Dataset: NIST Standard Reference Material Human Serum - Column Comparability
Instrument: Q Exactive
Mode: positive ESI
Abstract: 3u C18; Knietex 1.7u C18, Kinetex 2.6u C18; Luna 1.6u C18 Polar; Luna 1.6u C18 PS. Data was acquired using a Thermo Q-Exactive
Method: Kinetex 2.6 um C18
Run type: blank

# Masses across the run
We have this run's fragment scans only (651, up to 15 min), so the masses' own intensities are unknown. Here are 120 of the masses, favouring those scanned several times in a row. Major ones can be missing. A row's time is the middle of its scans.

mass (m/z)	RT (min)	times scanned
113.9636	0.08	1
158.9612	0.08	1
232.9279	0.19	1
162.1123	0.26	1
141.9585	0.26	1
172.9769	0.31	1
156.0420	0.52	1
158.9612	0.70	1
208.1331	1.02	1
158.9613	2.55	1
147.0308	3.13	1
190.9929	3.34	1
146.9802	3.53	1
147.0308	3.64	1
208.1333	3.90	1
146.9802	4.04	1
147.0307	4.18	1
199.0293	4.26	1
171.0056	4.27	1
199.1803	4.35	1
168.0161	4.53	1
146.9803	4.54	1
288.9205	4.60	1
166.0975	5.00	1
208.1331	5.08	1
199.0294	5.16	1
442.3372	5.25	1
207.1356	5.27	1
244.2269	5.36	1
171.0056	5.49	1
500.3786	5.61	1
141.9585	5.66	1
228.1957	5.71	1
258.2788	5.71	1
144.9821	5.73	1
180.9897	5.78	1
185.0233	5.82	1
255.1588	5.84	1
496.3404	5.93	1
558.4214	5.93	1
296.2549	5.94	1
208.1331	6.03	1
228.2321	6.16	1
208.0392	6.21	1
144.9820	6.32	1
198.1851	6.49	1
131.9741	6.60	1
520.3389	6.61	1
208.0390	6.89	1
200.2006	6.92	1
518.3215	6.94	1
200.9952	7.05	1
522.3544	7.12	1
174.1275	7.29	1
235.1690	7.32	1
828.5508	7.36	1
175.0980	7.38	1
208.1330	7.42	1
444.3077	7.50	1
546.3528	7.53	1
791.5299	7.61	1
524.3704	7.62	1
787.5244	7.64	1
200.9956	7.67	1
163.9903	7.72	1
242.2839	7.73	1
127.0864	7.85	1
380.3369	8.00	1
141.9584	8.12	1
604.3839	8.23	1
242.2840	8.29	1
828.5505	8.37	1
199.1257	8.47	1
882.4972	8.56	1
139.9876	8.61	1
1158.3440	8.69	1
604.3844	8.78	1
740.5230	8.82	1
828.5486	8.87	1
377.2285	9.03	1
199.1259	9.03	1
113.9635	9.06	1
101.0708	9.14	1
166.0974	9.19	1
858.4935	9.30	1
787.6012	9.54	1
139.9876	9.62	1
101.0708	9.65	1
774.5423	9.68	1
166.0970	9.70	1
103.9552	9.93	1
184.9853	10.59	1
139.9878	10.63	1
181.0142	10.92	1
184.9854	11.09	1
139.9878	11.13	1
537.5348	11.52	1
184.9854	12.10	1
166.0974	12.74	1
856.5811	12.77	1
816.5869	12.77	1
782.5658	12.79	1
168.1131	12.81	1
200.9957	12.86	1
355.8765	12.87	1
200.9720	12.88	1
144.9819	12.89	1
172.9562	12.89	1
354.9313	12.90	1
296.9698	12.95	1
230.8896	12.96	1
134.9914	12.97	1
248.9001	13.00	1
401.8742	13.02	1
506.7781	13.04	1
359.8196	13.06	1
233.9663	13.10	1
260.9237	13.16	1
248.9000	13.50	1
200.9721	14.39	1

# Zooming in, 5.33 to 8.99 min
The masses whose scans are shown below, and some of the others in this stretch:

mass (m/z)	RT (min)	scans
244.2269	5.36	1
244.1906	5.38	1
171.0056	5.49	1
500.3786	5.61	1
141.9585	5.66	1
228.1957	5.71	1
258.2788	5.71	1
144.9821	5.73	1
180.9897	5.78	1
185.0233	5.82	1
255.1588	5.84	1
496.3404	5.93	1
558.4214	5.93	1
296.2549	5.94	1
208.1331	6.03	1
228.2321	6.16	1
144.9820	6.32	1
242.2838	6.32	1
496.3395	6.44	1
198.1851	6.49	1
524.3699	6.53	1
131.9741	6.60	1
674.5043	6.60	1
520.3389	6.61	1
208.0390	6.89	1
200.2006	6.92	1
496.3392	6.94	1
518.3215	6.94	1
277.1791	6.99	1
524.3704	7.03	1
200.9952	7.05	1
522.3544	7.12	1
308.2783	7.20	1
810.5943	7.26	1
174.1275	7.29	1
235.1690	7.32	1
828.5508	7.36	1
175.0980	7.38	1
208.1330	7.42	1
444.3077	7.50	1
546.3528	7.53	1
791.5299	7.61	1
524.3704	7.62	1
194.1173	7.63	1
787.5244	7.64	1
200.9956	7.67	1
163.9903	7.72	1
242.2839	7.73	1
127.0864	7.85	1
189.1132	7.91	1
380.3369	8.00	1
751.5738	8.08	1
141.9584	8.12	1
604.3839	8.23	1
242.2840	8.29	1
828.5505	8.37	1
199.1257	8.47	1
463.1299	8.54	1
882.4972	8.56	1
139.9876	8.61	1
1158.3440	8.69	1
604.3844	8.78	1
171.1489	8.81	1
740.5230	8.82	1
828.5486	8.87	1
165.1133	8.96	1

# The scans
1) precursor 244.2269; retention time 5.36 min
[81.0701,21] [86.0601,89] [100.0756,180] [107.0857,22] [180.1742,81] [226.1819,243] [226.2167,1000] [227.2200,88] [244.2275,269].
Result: Ion C14H30NO2+, likely [M+H]+ of C14H29NO2; structure open. (p = 0.85).
Peaks:
- 86.0601: C4H8NO+ (loss of C10H22O)
- 100.0756: C5H10NO+ (loss of C9H20O)
- 180.1742: C12H22N+
- 226.2167: C14H28NO+ (loss of H2O)
- 244.2275: C14H30NO2+ (precursor)

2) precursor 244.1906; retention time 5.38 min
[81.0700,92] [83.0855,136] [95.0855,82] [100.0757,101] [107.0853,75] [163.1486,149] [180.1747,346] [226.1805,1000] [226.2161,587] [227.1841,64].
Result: Ion C13H26NO3+, likely [M+H]+ of C13H25NO3; structure open. (p = 0.97).
Peaks:
- 81.0700: C6H9+ (loss of C7H17NO3)
- 83.0855: C6H11+ (loss of C7H15NO3)
- 95.0855: C7H11+ (loss of C6H15NO3)
- 100.0757: C5H10NO+ (loss of C8H16O2)
- 107.0853: C8H11+
- 163.1486: C12H19+
- 180.1747: C12H22N+ (loss of CH2O2 + H2O)
- 226.1805: C13H24NO2+ (loss of H2O)
Chance of each structure for C13H25NO3 [M+H]+:
- 13-amino-13-oxotridecanoic acid, NC(=O)CCCCCCCCCCCC(=O)O (in silico): 9%
- N-Undecanoylglycine, CCCCCCCCCCC(=O)NCC(=O)O: 5%
- not listed: 86%

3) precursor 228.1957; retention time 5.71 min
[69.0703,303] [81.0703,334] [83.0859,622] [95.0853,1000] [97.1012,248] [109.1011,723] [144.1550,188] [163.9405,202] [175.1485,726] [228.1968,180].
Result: Composition C13H26NO2+; not identified further. (p = 1.00).
Peaks:
- 69.0703: C5H9+ (loss of C8H17NO2)
- 81.0703: C6H9+ (loss of C7H17NO2)
- 83.0859: C6H11+ (loss of C7H15NO2)
- 95.0853: C7H11+ (loss of C6H15NO2)
- 97.1012: C7H13+ (loss of C6H13NO2)
- 109.1011: C8H13+ (loss of C5H13NO2)
- 175.1485: C13H19+ (loss of 2 H2O + NH3)
- 228.1968: C13H26NO2+ (precursor)

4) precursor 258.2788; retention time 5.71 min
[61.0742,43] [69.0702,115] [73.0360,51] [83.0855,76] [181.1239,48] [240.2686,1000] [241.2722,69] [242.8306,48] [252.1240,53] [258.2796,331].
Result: Ion C16H36NO+, likely [M+H]+ of C16H35NO; structure open. (p = 0.95).
Peaks:
- 69.0702: C5H9+
- 83.0855: C6H11+
- 240.2686: C16H34N+ (loss of H2O)
- 258.2796: C16H36NO+ (precursor)
Chance of each structure for C16H35NO [M+H]+:
- 1-aminohexadecan-2-ol, CCCCCCCCCCCCCCC(O)CN: 22%
- CCCCCCCCCCCCC(O)CCCN (in silico): 3%
- not listed: 75%

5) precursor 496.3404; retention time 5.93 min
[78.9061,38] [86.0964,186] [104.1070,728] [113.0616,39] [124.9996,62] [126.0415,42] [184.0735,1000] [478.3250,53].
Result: lysophosphatidylcholine; LPC 16:0; C24H50NO7P; [M+H]+. Branching and the place of the chain on the backbone are not determined.
Peaks:
- 86.0964: C5H12N+
- 104.1070: C5H14NO+
- 124.9996: C2H6O4P+
- 184.0735: C5H15NO4P+

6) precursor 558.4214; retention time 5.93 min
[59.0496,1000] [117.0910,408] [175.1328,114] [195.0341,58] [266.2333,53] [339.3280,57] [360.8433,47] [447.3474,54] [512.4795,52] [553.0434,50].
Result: Best structure, with high confidence: PPG (9), CC(O)COC(C)COC(C)COC(C)COC(C)COC(C)COC(C)COC(C)COC(C)CO (C27H56O10, [M+NH4]+). (p = 0.95). Likely class: Organooxygen compounds.
Peaks:
- 59.0496: C3H7O+
- 117.0910: C6H13O2+
- 175.1328: C9H19O3+
Chance of each structure for C27H56O10 [M+NH4]+:
- PPG (9), CC(O)COC(C)COC(C)COC(C)COC(C)COC(C)COC(C)COC(C)COC(C)CO: 95%
- not listed: 5%

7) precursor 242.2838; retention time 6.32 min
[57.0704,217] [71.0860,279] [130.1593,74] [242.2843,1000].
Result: Composition C16H36N+; not identified further. (p = 1.00). Likely class: Organonitrogen compounds.
Peaks:
- 57.0704: C4H9+ (loss of C12H27N)
- 71.0860: C5H11+ (loss of C11H25N)
- 130.1593: C8H20N+ (loss of C8H16)
- 242.2843: C16H36N+ (precursor)

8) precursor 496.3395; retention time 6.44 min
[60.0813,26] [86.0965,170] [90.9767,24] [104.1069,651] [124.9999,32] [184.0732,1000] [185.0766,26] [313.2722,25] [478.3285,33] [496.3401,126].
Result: LPC 16:0, C24H50NO7P, [M+H]+; lysophosphatidylcholine by its class-specific fragments.
Peaks:
- 86.0965: C5H12N+
- 104.1069: C5H14NO+
- 184.0732: C5H15NO4P+
- 496.3401: C24H51NO7P+ (precursor)

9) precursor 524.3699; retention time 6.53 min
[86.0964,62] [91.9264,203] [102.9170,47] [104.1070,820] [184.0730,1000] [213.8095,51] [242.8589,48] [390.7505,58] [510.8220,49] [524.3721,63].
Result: Lipid: LPC 18:0 (C26H54NO7P, [M+H]+). The spectrum gives chain length, not branching or attachment site.
Peaks:
- 86.0964: C5H12N+
- 104.1070: C5H14NO+
- 184.0730: C5H15NO4P+
- 524.3721: C26H55NO7P+ (precursor)

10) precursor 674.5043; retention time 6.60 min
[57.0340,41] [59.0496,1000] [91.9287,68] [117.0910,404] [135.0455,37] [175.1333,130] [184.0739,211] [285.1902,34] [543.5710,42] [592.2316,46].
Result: Best structure, with high confidence: PPG (11), CC(O)COC(C)COC(C)COC(C)COC(C)COC(C)COC(C)COC(C)COC(C)COC(C)COC(C)CO (C33H68O12, [M+NH4]+). (p = 0.91). Likely class: Organooxygen compounds.
Peaks:
- 57.0340: C3H5O+
- 59.0496: C3H7O+
- 117.0910: C6H13O2+
- 175.1333: C9H19O3+
Chance of each structure for C33H68O12 [M+NH4]+:
- PPG (11), CC(O)COC(C)COC(C)COC(C)COC(C)COC(C)COC(C)COC(C)COC(C)COC(C)COC(C)CO: 91%
- not listed: 9%

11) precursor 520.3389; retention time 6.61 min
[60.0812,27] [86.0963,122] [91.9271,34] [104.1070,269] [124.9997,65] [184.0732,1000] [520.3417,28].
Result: [M+H]+ of LPC 18:2, C26H50NO7P (rule-based lipid annotation).
Peaks:
- 86.0963: C5H12N+
- 104.1070: C5H14NO+
- 124.9997: C2H6O4P+
- 184.0732: C5H15NO4P+
- 520.3417: C26H51NO7P+ (precursor)

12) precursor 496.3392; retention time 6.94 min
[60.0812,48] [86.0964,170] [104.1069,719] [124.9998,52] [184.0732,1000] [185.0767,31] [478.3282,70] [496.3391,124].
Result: Fragments are those of a lysophosphatidylcholine. Mass fits LPC 16:0, C24H50NO7P, as [M+H]+.
Peaks:
- 60.0812: C3H10N+
- 86.0964: C5H12N+
- 104.1069: C5H14NO+
- 124.9998: C2H6O4P+
- 184.0732: C5H15NO4P+
- 478.3282: C24H49NO6P+ (loss of H2O)
- 496.3391: C24H51NO7P+ (precursor)

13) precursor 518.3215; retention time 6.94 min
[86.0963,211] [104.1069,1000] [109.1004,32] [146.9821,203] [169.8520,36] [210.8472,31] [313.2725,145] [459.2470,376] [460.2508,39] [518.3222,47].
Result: Comes out with scan 12, and together they fit one molecule, C24H50NO7P, as [M+H]+ there and [M+Na]+ here. LPC 16:0, C24H50NO7P, [M+Na]+ (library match). (lysophosphatidylcholine).
Peaks:
- 86.0963: C5H12N+
- 104.1069: C5H14NO+
- 146.9821: C2H5NaO4P+
- 313.2725: C19H37O3+
- 459.2470: C21H41NaO7P+ (loss of C3H9N)
- 518.3222: C24H50NNaO7P+ (precursor)

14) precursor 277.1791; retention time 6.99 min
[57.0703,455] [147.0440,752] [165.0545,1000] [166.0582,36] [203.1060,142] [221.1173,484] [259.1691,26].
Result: Composition C17H25O3+; not identified further. (p = 1.00). Likely class: Cinnamic acids and derivatives.
Peaks:
- 57.0703: C4H9+
- 147.0440: C9H7O2+ (loss of C8H18O)
- 165.0545: C9H9O3+ (loss of C8H16)
- 203.1060: C13H15O2+ (loss of C4H10O)
- 221.1173: C13H17O3+ (loss of C4H8)

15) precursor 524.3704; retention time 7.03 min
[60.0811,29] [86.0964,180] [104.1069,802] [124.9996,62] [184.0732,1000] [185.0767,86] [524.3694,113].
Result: LPC 18:0, C26H54NO7P, [M+H]+; lysophosphatidylcholine by its class-specific fragments.
Peaks:
- 86.0964: C5H12N+
- 104.1069: C5H14NO+
- 124.9996: C2H6O4P+
- 184.0732: C5H15NO4P+
- 524.3694: C26H55NO7P+ (precursor)

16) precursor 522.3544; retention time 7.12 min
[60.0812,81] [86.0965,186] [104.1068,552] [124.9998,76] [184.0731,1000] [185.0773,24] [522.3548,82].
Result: lysophosphatidylcholine; LPC 18:1; C26H52NO7P; [M+H]+.
Peaks:
- 60.0812: C3H10N+
- 86.0965: C5H12N+
- 104.1068: C5H14NO+
- 124.9998: C2H6O4P+
- 184.0731: C5H15NO4P+
- 522.3548: C26H53NO7P+ (precursor)

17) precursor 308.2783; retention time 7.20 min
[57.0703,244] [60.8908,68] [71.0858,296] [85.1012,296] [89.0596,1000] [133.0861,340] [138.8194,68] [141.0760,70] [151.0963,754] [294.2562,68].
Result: Ion C16H38NO4+, likely [M+NH4]+ of C16H34O4; structure open. (p = 0.94). Likely class: Organooxygen compounds.
Peaks:
- 57.0703: C4H9+
- 71.0858: C5H11+
- 85.1012: C6H13+
- 151.0963: C6H15O4+ (loss of C10H23N)
Chance of each structure for C16H34O4 [M+NH4]+:
- 2-[2-(2-decoxyethoxy)ethoxy]ethanol, CCCCCCCCCCOCCOCCOCCO: 49%
- 2-[2-[2-(8-methylnonoxy)ethoxy]ethoxy]ethanol, CC(C)CCCCCCCOCCOCCOCCO: 14%
- 2-[2-[2-(3-methylnonoxy)ethoxy]ethoxy]ethanol, CCCCCCC(C)CCOCCOCCOCCO: 6%
- 2-[2-[2-(7-methylnonoxy)ethoxy]ethoxy]ethanol, CCC(C)CCCCCCOCCOCCOCCO: 4%
- not listed: 27%

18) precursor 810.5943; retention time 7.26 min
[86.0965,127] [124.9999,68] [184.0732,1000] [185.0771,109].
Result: Ion C46H85NO8P+, likely [M+H]+ of C46H84NO8P; structure open. (p = 0.93). Likely class: Glycerophospholipids.
Peaks:
- 86.0965: C5H12N+
- 124.9999: C2H6O4P+
- 184.0732: C5H15NO4P+

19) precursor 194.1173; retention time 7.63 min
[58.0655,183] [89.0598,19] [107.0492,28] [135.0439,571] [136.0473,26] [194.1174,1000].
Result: Ion C11H16NO2+, likely [M]+ of C11H16NO2; structure open. (p = 0.88).
Peaks:
- 58.0655: C3H8N+ (loss of C8H8O2)
- 107.0492: C7H7O+ (loss of C4H9NO)
- 135.0439: C8H7O2+ (loss of C3H9N)
- 194.1174: C11H16NO2+ (precursor)
Chance of each structure for C11H16NO2 [M]+:
- (4-carboxyphenyl)methyl-trimethylazanium, C[N+](C)(C)Cc1ccc(C(=O)O)cc1: 56%
- (3-carboxyphenyl)methyl-trimethylazanium, C[N+](C)(C)Cc1cccc(C(=O)O)c1: 6%
- not listed: 38%

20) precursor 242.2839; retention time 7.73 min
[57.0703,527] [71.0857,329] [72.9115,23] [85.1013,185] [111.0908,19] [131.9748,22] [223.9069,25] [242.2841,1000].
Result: Composition C16H36N+; not identified further. (p = 1.00). Likely class: Organonitrogen compounds.
Peaks:
- 57.0703: C4H9+ (loss of C12H27N)
- 71.0857: C5H11+ (loss of C11H25N)
- 85.1013: C6H13+ (loss of C10H23N)
- 242.2841: C16H36N+ (precursor)

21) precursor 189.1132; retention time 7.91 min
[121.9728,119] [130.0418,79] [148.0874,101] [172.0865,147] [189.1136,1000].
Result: Composition C10H13N4+; not identified further. (p = 0.96).
Peaks:
- 148.0874: C8H10N3+ (loss of C2H3N)
- 172.0865: C10H10N3+ (loss of NH3)
- 189.1136: C10H13N4+ (precursor)

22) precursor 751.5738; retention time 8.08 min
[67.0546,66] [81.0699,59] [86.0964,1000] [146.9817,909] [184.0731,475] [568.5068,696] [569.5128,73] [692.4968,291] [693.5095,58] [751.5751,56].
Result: Ion C41H81N2NaO6P+, likely [M+Na]+ of C41H81N2O6P; structure open. (p = 0.97). Likely class: Sphingolipids.
Peaks:
- 67.0546: C5H7+
- 81.0699: C6H9+
- 86.0964: C5H12N+
- 146.9817: C2H5NaO4P+
- 692.4968: C38H72NNaO6P+ (loss of C3H9N)
- 751.5751: C41H81N2NaO6P+ (precursor)

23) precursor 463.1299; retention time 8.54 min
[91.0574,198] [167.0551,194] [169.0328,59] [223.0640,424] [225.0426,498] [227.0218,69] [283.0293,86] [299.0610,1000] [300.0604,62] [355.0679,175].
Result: Reads as siloxane background ion. (p = 0.99)

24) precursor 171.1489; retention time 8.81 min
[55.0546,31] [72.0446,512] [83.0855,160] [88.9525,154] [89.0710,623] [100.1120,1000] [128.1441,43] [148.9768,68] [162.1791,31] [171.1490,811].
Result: Ion C9H19N2O+, likely [M+H]+ of C9H18N2O; structure open. (p = 0.92).
Peaks:
- 72.0446: C3H6NO+ (loss of C6H13N)
- 83.0855: C6H11+ (loss of C3H8N2O)
- 89.0710: C3H9N2O+ (loss of C6H10)
- 100.1120: C6H14N+ (loss of C3H5NO)
- 128.1441: C8H18N+ (loss of HNCO)
- 171.1490: C9H19N2O+ (precursor)

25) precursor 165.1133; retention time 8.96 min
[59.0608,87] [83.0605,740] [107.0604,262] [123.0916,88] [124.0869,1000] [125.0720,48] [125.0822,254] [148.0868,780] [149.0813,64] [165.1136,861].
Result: Composition C8H13N4+; not identified further. (p = 1.00).
Peaks:
- 59.0608: C2H7N2+ (loss of C6H6N2)
- 83.0605: C4H7N2+ (loss of C4H6N2)
- 107.0604: C6H7N2+ (loss of C2H6N2)
- 123.0916: C7H11N2+ (loss of CH2N2)
- 124.0869: C6H10N3+ (loss of C2H3N)
- 125.0822: C5H9N4+ (loss of C3H4)
- 148.0868: C8H10N3+ (loss of NH3)
- 149.0813: C7H9N4+ (loss of CH4)
- 165.1136: C8H13N4+ (precursor)

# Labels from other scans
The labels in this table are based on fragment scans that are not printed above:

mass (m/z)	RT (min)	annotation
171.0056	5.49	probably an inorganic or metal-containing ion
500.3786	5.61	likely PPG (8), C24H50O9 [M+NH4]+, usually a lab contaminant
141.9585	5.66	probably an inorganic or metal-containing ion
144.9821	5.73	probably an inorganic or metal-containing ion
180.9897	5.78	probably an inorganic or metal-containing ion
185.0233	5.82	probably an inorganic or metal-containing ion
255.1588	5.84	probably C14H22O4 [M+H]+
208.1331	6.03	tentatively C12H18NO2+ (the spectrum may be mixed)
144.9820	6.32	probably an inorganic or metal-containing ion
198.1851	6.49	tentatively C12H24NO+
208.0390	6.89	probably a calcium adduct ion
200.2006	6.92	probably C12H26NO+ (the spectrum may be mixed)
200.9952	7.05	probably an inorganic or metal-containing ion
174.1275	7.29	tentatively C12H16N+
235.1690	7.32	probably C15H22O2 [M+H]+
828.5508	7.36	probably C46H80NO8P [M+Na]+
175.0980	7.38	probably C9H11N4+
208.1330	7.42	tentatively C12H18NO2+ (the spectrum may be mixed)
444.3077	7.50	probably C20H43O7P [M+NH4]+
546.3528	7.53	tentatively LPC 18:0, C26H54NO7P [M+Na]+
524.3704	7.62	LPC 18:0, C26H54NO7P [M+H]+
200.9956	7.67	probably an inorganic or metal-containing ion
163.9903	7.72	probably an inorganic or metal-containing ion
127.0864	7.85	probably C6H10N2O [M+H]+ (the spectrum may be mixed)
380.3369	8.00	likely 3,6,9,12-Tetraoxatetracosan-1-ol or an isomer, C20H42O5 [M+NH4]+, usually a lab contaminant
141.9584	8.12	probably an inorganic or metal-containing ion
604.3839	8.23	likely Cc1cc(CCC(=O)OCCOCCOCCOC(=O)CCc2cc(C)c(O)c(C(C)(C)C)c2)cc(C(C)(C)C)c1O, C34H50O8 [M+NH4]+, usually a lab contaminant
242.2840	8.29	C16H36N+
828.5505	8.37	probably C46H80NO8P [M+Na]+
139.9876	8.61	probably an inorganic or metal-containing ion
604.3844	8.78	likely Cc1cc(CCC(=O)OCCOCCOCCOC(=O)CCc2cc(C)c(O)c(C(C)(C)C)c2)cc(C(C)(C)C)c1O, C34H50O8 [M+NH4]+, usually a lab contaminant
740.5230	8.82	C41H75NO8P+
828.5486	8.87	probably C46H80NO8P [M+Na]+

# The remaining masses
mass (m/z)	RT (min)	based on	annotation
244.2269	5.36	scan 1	probably C14H29NO2 [M+H]+
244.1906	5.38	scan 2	probably C13H25NO3 [M+H]+
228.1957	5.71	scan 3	C13H26NO2+
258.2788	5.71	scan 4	probably C16H35NO [M+H]+
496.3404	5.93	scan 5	LPC 16:0, C24H50NO7P [M+H]+
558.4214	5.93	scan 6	PPG (9), C27H56O10 [M+NH4]+, usually a lab contaminant
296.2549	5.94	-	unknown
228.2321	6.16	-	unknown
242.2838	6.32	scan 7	C16H36N+
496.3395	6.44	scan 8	LPC 16:0, C24H50NO7P [M+H]+
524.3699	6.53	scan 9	LPC 18:0, C26H54NO7P [M+H]+
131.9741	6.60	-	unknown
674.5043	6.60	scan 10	PPG (11), C33H68O12 [M+NH4]+, usually a lab contaminant
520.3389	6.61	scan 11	LPC 18:2, C26H50NO7P [M+H]+
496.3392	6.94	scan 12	LPC 16:0, C24H50NO7P [M+H]+
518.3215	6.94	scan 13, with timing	probably [M+Na]+ of the molecule that gives 496.3392 (LPC 16:0)
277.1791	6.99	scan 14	C17H25O3+
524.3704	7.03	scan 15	LPC 18:0, C26H54NO7P [M+H]+
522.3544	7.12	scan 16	LPC 18:1, C26H52NO7P [M+H]+
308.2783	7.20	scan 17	probably C16H34O4 [M+NH4]+
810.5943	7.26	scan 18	probably C46H84NO8P [M+H]+
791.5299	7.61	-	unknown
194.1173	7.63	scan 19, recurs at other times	probably C11H16NO2 [M]+ (perhaps background, or a peak's tail)
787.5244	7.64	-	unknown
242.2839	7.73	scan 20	C16H36N+
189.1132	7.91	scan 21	C10H13N4+
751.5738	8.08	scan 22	probably C41H81N2O6P [M+Na]+
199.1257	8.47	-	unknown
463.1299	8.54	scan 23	probably a siloxane background ion
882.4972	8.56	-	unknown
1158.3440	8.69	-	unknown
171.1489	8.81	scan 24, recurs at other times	probably C9H18N2O [M+H]+ (perhaps background, or a peak's tail)
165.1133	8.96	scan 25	C8H13N4+

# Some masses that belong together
- At 6.94 min, 2 masses probably come from one molecule, LPC 16:0 (C24H50NO7P): 496.3392 [M+H]+ and 518.3215 [M+Na]+.